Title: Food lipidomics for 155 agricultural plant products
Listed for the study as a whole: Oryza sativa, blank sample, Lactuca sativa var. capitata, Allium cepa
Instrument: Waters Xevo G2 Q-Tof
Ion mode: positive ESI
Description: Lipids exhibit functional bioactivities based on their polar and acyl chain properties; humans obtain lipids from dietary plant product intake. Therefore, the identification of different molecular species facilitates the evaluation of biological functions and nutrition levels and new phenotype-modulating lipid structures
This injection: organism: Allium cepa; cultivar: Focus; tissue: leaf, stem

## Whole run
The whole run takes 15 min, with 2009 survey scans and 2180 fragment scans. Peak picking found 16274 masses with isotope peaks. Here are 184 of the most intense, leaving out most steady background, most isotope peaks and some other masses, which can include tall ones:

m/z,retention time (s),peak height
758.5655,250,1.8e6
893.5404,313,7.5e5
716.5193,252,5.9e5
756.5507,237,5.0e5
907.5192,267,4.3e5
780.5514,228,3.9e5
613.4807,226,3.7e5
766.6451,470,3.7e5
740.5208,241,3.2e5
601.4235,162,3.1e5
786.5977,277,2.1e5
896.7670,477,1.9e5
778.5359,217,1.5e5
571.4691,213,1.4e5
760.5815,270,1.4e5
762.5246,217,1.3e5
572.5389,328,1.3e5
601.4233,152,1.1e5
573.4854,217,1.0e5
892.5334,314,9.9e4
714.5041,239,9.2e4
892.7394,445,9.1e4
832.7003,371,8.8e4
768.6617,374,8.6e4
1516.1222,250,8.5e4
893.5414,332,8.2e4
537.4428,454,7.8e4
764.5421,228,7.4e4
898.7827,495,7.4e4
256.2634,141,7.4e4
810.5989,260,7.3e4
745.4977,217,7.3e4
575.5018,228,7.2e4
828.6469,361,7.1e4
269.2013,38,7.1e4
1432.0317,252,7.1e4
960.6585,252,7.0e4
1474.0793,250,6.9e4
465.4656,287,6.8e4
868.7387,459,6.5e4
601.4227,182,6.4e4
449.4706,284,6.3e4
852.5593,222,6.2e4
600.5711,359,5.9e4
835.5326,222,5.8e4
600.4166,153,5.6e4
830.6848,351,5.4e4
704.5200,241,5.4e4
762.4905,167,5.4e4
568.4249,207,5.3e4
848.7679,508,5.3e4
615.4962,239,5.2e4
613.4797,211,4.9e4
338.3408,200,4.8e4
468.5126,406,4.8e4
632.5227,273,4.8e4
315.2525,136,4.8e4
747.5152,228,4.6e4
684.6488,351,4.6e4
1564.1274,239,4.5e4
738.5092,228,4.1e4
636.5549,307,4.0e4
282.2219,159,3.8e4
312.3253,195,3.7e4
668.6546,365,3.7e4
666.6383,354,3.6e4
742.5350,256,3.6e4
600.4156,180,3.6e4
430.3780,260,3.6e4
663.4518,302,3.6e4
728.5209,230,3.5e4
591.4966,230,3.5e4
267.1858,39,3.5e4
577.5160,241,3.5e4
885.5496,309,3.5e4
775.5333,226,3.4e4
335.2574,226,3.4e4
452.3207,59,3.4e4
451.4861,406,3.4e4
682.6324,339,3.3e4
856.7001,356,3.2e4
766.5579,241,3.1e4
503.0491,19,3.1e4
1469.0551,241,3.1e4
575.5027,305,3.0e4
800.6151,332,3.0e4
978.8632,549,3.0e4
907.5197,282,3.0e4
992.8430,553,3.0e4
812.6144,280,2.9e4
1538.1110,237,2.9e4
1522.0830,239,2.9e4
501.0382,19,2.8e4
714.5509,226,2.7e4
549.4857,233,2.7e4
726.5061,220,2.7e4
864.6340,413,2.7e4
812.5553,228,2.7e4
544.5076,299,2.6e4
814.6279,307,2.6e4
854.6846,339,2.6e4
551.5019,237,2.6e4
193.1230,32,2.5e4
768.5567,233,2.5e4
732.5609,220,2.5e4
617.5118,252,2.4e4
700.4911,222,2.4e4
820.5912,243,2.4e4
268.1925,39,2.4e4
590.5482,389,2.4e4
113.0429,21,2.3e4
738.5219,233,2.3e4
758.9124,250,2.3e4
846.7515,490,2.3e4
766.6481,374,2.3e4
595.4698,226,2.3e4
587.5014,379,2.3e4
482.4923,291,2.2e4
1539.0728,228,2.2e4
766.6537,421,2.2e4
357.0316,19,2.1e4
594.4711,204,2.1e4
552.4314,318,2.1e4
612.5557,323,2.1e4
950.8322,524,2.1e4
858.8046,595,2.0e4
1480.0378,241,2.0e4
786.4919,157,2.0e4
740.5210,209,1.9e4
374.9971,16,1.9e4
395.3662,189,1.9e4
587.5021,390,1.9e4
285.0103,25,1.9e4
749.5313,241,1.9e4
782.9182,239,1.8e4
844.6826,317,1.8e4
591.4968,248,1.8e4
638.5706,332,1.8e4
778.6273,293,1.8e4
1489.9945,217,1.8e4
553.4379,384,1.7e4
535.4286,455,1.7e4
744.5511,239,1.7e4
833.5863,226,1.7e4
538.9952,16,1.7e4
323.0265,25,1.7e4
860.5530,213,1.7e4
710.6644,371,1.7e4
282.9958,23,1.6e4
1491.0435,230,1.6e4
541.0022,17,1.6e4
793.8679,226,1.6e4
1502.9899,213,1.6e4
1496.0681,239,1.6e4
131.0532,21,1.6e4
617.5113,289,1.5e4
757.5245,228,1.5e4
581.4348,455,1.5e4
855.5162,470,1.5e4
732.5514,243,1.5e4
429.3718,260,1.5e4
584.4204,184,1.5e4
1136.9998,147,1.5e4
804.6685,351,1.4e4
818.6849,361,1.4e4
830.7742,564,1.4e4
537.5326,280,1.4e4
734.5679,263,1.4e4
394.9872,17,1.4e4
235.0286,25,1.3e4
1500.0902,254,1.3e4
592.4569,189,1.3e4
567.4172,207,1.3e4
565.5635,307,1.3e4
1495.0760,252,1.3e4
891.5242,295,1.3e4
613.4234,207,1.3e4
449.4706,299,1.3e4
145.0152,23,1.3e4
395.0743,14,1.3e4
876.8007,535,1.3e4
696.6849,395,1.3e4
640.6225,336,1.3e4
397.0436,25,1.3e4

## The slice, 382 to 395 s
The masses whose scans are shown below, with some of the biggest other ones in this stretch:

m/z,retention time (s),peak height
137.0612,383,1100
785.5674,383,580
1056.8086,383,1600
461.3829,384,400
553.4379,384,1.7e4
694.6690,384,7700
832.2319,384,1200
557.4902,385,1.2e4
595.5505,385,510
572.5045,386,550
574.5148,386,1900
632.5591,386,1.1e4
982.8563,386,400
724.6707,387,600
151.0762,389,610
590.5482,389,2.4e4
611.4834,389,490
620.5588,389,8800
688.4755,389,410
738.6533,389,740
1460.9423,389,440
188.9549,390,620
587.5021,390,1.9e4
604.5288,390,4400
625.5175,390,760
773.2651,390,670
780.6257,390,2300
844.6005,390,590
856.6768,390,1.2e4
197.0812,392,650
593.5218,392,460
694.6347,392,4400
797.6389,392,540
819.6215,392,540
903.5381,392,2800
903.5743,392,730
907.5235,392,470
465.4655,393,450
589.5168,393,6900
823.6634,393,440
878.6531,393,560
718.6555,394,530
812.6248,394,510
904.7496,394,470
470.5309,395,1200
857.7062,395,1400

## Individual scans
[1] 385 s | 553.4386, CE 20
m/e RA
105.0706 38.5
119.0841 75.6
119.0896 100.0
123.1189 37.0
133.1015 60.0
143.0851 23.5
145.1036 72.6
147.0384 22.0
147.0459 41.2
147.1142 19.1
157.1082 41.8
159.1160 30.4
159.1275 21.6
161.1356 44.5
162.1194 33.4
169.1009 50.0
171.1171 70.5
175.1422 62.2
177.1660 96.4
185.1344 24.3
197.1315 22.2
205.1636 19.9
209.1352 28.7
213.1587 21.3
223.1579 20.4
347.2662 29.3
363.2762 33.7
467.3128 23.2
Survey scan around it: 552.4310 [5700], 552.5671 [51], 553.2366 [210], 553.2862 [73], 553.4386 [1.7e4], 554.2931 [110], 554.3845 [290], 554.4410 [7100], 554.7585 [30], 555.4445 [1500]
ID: Ion formula C40H57O+; adduct and structure open. This scan alone may not settle the call. Some main peaks are unassigned, so the spectrum may be mixed.

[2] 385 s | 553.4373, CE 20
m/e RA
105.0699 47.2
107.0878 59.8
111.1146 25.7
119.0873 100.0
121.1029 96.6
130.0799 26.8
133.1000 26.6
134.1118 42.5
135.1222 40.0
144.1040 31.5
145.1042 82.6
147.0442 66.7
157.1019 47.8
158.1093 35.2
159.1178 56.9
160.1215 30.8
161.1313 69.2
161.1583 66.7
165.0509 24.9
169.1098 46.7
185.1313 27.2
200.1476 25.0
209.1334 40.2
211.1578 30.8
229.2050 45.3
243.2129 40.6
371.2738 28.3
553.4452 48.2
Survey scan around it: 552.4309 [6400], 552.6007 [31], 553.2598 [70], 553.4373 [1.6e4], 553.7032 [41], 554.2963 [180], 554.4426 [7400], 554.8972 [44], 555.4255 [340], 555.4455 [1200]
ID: Ion formula C40H57O+; adduct and structure open. This scan alone may not settle the call. Some main peaks are unassigned, so the spectrum may be mixed.

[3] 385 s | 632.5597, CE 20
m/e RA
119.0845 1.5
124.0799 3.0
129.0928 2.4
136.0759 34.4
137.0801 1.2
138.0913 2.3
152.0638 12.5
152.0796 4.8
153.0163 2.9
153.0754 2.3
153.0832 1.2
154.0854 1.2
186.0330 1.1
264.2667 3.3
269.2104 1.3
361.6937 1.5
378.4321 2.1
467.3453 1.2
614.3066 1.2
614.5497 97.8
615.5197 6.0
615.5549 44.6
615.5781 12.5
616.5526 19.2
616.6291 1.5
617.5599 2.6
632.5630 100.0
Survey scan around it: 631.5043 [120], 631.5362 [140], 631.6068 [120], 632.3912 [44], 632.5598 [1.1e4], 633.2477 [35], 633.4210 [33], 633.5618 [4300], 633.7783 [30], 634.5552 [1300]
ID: Ion formula probably C40H74NO4+.
Structure candidates for C40H73NO4 [M+H]+, most likely first:
CCCCCCCCCCCCCCCCCCCCCCCCCCCCCCCC(=O)NCC(O)c1ccc(O)c(O)c1 (in silico) (0.11)
not listed (0.89)
Fragment ions:
632.5630 C40H74NO4+ precursor
614.5497 C40H72NO3+
136.0759 C8H10NO+

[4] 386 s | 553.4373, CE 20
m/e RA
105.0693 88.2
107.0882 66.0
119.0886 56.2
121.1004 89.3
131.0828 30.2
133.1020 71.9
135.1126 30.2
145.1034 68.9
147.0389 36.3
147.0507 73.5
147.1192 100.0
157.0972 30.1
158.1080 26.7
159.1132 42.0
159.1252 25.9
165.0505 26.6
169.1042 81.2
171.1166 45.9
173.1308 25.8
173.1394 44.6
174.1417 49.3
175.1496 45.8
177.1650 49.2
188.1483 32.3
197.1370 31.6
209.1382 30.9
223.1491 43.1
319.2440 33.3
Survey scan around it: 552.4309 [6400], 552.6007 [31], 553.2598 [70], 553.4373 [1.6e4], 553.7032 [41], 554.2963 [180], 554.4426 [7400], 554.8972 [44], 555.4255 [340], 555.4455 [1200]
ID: Ion formula C40H57O+; adduct and structure open. This scan alone may not settle the call. Some main peaks are unassigned, so the spectrum may be mixed.

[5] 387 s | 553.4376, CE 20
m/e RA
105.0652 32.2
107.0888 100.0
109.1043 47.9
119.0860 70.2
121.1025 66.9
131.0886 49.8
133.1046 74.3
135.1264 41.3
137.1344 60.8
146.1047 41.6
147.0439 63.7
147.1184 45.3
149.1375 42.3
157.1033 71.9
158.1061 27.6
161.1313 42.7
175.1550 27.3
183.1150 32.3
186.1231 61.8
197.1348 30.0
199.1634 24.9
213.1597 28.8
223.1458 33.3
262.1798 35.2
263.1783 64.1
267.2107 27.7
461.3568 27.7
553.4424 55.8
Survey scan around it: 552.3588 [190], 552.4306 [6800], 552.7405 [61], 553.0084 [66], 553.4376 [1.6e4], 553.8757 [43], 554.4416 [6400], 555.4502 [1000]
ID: Ion formula probably C40H57O+. This scan alone may not settle the call. Some main peaks are unassigned, so the spectrum may be mixed.

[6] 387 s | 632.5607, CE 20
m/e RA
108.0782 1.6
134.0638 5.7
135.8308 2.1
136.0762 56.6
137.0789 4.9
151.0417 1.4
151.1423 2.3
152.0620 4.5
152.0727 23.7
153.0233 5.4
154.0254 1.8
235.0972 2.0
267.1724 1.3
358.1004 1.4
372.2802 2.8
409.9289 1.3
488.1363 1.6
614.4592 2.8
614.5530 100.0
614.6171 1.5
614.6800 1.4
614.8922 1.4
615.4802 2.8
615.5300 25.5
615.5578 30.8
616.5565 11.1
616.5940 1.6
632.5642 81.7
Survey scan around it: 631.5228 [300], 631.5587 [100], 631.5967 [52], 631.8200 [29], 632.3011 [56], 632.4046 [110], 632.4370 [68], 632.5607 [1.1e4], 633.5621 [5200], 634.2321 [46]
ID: Precursor loses H2O to 614.5530. Fragments with one fitting formula: 136.0762 C8H10NO+.

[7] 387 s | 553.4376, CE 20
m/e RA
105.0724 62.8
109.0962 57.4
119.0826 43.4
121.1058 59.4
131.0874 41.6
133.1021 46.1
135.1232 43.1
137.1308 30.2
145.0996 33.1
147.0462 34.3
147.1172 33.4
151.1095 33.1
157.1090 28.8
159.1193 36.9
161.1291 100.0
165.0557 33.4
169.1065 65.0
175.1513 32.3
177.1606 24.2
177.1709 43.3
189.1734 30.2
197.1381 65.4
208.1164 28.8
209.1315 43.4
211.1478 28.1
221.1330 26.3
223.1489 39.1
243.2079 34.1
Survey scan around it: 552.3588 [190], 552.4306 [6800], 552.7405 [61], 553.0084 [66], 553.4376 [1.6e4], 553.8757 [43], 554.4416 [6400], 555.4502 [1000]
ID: Ion formula probably C40H57O+. This scan alone may not settle the call. Some main peaks are unassigned, so the spectrum may be mixed.

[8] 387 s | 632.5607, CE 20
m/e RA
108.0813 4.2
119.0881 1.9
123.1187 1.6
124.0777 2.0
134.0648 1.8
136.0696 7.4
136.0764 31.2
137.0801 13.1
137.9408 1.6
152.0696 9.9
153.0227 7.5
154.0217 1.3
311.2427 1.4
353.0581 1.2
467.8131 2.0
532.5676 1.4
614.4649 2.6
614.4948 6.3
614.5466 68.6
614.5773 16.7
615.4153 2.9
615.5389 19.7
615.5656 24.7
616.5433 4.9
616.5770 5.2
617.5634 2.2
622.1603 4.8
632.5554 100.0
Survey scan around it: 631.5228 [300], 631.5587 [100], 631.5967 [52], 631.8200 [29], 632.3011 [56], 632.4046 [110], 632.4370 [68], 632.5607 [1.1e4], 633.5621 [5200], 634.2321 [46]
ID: Precursor loses NH3 to 615.5389. Fragments with one fitting formula: 136.0764 C8H10NO+, 108.0813 C7H10N+.

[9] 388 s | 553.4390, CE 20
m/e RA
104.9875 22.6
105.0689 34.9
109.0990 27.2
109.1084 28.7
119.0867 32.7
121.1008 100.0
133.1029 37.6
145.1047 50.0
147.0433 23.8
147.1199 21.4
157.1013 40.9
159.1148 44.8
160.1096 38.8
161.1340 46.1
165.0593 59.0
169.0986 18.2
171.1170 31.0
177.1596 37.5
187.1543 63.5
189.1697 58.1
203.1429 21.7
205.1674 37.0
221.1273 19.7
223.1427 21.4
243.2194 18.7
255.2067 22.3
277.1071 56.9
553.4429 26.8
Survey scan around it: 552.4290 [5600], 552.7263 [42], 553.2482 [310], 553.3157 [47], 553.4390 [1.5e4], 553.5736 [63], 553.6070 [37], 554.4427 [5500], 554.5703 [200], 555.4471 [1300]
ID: Ion formula probably C40H57O+. Some main peaks are unassigned, so the spectrum may be mixed.

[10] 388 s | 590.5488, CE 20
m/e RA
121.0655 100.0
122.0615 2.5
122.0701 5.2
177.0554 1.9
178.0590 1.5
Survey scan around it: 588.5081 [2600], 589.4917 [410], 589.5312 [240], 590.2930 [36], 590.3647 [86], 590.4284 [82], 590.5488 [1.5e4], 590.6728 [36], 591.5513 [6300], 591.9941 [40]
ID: [M+NH4]+ of C38H68O3; a weak lead is 2(4-hydroxyphenyl)ethyl triacontanoate, CCCCCCCCCCCCCCCCCCCCCCCCCCCCCC(=O)OCCc1ccc(O)cc1 or something close to it.
Fragment ions:
121.0655 C8H9O+

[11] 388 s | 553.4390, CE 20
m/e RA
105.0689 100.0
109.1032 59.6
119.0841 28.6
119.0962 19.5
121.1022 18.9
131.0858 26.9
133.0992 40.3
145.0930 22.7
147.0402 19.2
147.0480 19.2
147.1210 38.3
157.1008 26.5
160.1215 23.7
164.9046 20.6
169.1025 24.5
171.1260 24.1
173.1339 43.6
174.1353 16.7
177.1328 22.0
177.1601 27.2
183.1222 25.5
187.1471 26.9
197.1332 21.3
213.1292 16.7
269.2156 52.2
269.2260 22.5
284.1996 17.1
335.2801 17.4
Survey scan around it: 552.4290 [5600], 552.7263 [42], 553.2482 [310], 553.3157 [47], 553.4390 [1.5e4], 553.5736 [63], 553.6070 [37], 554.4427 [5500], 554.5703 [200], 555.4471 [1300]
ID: Ion formula probably C40H57O+. This scan alone may not settle the call. Some main peaks are unassigned, so the spectrum may be mixed.

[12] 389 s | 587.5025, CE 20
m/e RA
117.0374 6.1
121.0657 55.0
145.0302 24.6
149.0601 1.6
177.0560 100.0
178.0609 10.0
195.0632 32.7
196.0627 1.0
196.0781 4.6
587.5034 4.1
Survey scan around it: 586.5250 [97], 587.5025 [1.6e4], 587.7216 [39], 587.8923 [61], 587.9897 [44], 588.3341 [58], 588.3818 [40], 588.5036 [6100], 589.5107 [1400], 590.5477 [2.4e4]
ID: Ion formula probably C38H67O4+. This scan alone may not settle the call.

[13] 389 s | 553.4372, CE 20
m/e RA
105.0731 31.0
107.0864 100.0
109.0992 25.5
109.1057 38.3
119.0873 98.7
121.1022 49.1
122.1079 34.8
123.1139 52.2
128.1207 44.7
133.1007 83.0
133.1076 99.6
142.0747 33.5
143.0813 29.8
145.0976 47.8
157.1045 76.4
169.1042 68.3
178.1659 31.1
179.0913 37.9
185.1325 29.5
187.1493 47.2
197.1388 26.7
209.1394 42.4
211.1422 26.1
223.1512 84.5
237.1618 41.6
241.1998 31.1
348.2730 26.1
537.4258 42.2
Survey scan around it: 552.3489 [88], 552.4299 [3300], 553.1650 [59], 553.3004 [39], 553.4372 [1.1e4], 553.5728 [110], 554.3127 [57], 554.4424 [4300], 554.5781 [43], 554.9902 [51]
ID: Ion formula probably C40H57O+. This scan alone may not settle the call. Some main peaks are unassigned, so the spectrum may be mixed.

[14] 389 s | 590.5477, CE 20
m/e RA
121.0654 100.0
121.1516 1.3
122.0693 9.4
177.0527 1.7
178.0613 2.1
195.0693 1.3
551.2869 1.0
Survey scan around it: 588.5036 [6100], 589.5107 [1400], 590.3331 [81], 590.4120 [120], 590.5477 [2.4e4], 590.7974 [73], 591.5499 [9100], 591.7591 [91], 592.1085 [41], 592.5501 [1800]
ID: [M+NH4]+ of C38H68O3; a weak lead is 2(4-hydroxyphenyl)ethyl triacontanoate, CCCCCCCCCCCCCCCCCCCCCCCCCCCCCC(=O)OCCc1ccc(O)cc1 or something close to it.
Fragment ions:
121.0654 C8H9O+

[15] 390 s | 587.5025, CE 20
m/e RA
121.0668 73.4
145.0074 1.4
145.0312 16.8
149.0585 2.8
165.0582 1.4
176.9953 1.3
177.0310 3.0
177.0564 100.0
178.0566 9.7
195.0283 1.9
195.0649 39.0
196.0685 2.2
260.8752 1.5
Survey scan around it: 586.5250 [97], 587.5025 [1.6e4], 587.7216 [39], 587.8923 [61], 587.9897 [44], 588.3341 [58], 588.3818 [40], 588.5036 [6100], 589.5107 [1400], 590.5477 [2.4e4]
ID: Ion formula probably C38H67O4+. This scan alone may not settle the call.

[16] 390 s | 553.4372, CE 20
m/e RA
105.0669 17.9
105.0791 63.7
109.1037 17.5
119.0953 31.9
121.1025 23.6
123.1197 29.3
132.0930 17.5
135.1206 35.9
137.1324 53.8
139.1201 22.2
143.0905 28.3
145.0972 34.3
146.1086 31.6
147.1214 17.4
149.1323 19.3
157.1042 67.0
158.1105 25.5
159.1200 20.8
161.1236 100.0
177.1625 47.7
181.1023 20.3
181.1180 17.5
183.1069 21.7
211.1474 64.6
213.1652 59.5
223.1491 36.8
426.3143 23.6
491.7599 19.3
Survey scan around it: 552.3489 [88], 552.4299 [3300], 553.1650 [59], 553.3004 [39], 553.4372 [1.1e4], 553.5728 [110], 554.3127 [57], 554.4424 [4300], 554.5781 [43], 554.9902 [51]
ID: Ion formula probably C40H57O+. This scan alone may not settle the call. Some main peaks are unassigned, so the spectrum may be mixed.

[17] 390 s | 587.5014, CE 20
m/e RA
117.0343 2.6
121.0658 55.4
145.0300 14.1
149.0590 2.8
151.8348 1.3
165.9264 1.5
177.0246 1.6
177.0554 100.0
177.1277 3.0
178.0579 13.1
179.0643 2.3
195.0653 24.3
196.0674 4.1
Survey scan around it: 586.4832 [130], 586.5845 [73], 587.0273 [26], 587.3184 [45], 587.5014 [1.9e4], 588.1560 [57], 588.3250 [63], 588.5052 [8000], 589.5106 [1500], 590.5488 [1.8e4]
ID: Ion formula C38H67O4+; adduct and structure open. Likely class: Cinnamic acids and derivatives.
Fragment ions:
195.0653 C10H11O4+
177.0554 C10H9O3+
121.0658 C8H9O+

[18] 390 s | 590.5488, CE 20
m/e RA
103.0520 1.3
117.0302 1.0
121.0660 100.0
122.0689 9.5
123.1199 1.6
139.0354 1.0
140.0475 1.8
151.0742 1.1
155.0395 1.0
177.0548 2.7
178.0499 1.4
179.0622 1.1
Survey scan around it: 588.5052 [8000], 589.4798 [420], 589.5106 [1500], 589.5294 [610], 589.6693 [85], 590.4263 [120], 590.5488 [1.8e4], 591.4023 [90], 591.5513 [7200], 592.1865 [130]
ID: [M+NH4]+ of C38H68O3; a weak lead is 2(4-hydroxyphenyl)ethyl triacontanoate, CCCCCCCCCCCCCCCCCCCCCCCCCCCCCC(=O)OCCc1ccc(O)cc1 or something close to it.
Fragment ions:
121.0660 C8H9O+

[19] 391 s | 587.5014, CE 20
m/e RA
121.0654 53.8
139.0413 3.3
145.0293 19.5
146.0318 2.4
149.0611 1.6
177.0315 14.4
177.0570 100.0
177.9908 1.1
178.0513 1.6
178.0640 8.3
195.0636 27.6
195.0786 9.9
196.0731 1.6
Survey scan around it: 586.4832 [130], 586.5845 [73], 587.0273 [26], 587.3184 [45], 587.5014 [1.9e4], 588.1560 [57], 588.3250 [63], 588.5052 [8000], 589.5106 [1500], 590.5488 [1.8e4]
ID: Ion formula probably C38H67O4+. This scan alone may not settle the call. Some main peaks are unassigned, so the spectrum may be mixed.

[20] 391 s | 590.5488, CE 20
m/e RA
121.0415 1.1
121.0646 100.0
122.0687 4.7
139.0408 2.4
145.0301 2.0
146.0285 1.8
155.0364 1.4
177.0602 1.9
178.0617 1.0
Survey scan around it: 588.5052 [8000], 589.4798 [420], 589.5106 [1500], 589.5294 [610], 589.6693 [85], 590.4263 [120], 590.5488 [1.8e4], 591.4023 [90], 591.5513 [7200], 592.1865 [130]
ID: [M+NH4]+ of C38H68O3; a weak lead is 2(4-hydroxyphenyl)ethyl triacontanoate, CCCCCCCCCCCCCCCCCCCCCCCCCCCCCC(=O)OCCc1ccc(O)cc1 or something close to it.
Fragment ions:
121.0646 C8H9O+

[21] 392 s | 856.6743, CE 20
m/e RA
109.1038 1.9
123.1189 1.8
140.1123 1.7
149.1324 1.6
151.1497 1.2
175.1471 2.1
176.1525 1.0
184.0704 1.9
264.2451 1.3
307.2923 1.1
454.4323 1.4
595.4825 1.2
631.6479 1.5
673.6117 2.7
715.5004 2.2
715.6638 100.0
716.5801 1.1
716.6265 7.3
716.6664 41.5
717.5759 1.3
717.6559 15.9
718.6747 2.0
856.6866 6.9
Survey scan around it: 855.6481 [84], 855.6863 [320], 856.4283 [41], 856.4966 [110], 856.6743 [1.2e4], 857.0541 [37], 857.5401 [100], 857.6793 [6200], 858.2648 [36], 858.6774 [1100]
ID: Level 3: PE 44:2 | C49H94NO8P | [M+H]+.
Fragment ions:
856.6866 C49H95NO8P+ precursor
716.6265 C42H87NO5P+
715.6638 C47H87O4+

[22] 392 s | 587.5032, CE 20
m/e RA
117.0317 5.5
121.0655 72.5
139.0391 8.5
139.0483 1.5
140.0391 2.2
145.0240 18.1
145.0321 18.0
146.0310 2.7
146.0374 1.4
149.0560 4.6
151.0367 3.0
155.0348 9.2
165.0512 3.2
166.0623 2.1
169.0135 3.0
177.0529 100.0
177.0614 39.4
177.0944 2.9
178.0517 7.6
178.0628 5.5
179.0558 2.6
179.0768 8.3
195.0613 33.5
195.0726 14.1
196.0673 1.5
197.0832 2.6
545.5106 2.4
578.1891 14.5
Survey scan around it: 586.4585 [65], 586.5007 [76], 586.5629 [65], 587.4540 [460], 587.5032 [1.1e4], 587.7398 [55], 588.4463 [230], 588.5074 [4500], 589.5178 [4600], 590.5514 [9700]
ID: Ion formula probably C38H67O4+.

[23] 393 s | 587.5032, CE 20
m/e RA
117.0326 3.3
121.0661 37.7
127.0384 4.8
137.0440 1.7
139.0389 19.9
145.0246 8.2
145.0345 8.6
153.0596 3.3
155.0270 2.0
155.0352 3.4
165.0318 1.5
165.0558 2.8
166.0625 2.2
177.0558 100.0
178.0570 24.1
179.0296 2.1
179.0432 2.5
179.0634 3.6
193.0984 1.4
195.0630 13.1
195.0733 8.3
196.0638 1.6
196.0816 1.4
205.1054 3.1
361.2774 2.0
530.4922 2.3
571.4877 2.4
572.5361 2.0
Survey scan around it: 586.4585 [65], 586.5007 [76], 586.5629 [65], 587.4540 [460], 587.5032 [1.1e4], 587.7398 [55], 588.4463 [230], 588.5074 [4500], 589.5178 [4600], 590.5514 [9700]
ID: Ion formula probably C38H67O4+. This scan alone may not settle the call.
Fragment ions:
177.0558 C10H9O3+
139.0389 C7H7O3+
127.0384 C6H7O3+

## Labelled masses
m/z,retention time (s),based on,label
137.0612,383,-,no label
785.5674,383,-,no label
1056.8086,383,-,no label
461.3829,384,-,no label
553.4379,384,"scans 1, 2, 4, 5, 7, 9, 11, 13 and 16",probably C40H57O+ (the spectrum may be mixed)
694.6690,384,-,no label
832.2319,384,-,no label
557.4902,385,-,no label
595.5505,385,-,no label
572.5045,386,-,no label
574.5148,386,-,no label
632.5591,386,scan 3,tentatively C40H74NO4+
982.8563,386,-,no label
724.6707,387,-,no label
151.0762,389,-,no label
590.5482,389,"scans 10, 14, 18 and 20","tentatively 2(4-hydroxyphenyl)ethyl triacontanoate or an isomer, C38H68O3 [M+NH4]+"
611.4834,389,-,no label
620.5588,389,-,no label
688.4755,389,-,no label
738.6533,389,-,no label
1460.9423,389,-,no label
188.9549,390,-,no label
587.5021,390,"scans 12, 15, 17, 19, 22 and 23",tentatively C38H67O4+
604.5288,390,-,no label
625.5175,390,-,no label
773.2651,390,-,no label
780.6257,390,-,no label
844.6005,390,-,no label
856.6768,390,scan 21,"PE 44:2, C49H94NO8P [M+H]+"
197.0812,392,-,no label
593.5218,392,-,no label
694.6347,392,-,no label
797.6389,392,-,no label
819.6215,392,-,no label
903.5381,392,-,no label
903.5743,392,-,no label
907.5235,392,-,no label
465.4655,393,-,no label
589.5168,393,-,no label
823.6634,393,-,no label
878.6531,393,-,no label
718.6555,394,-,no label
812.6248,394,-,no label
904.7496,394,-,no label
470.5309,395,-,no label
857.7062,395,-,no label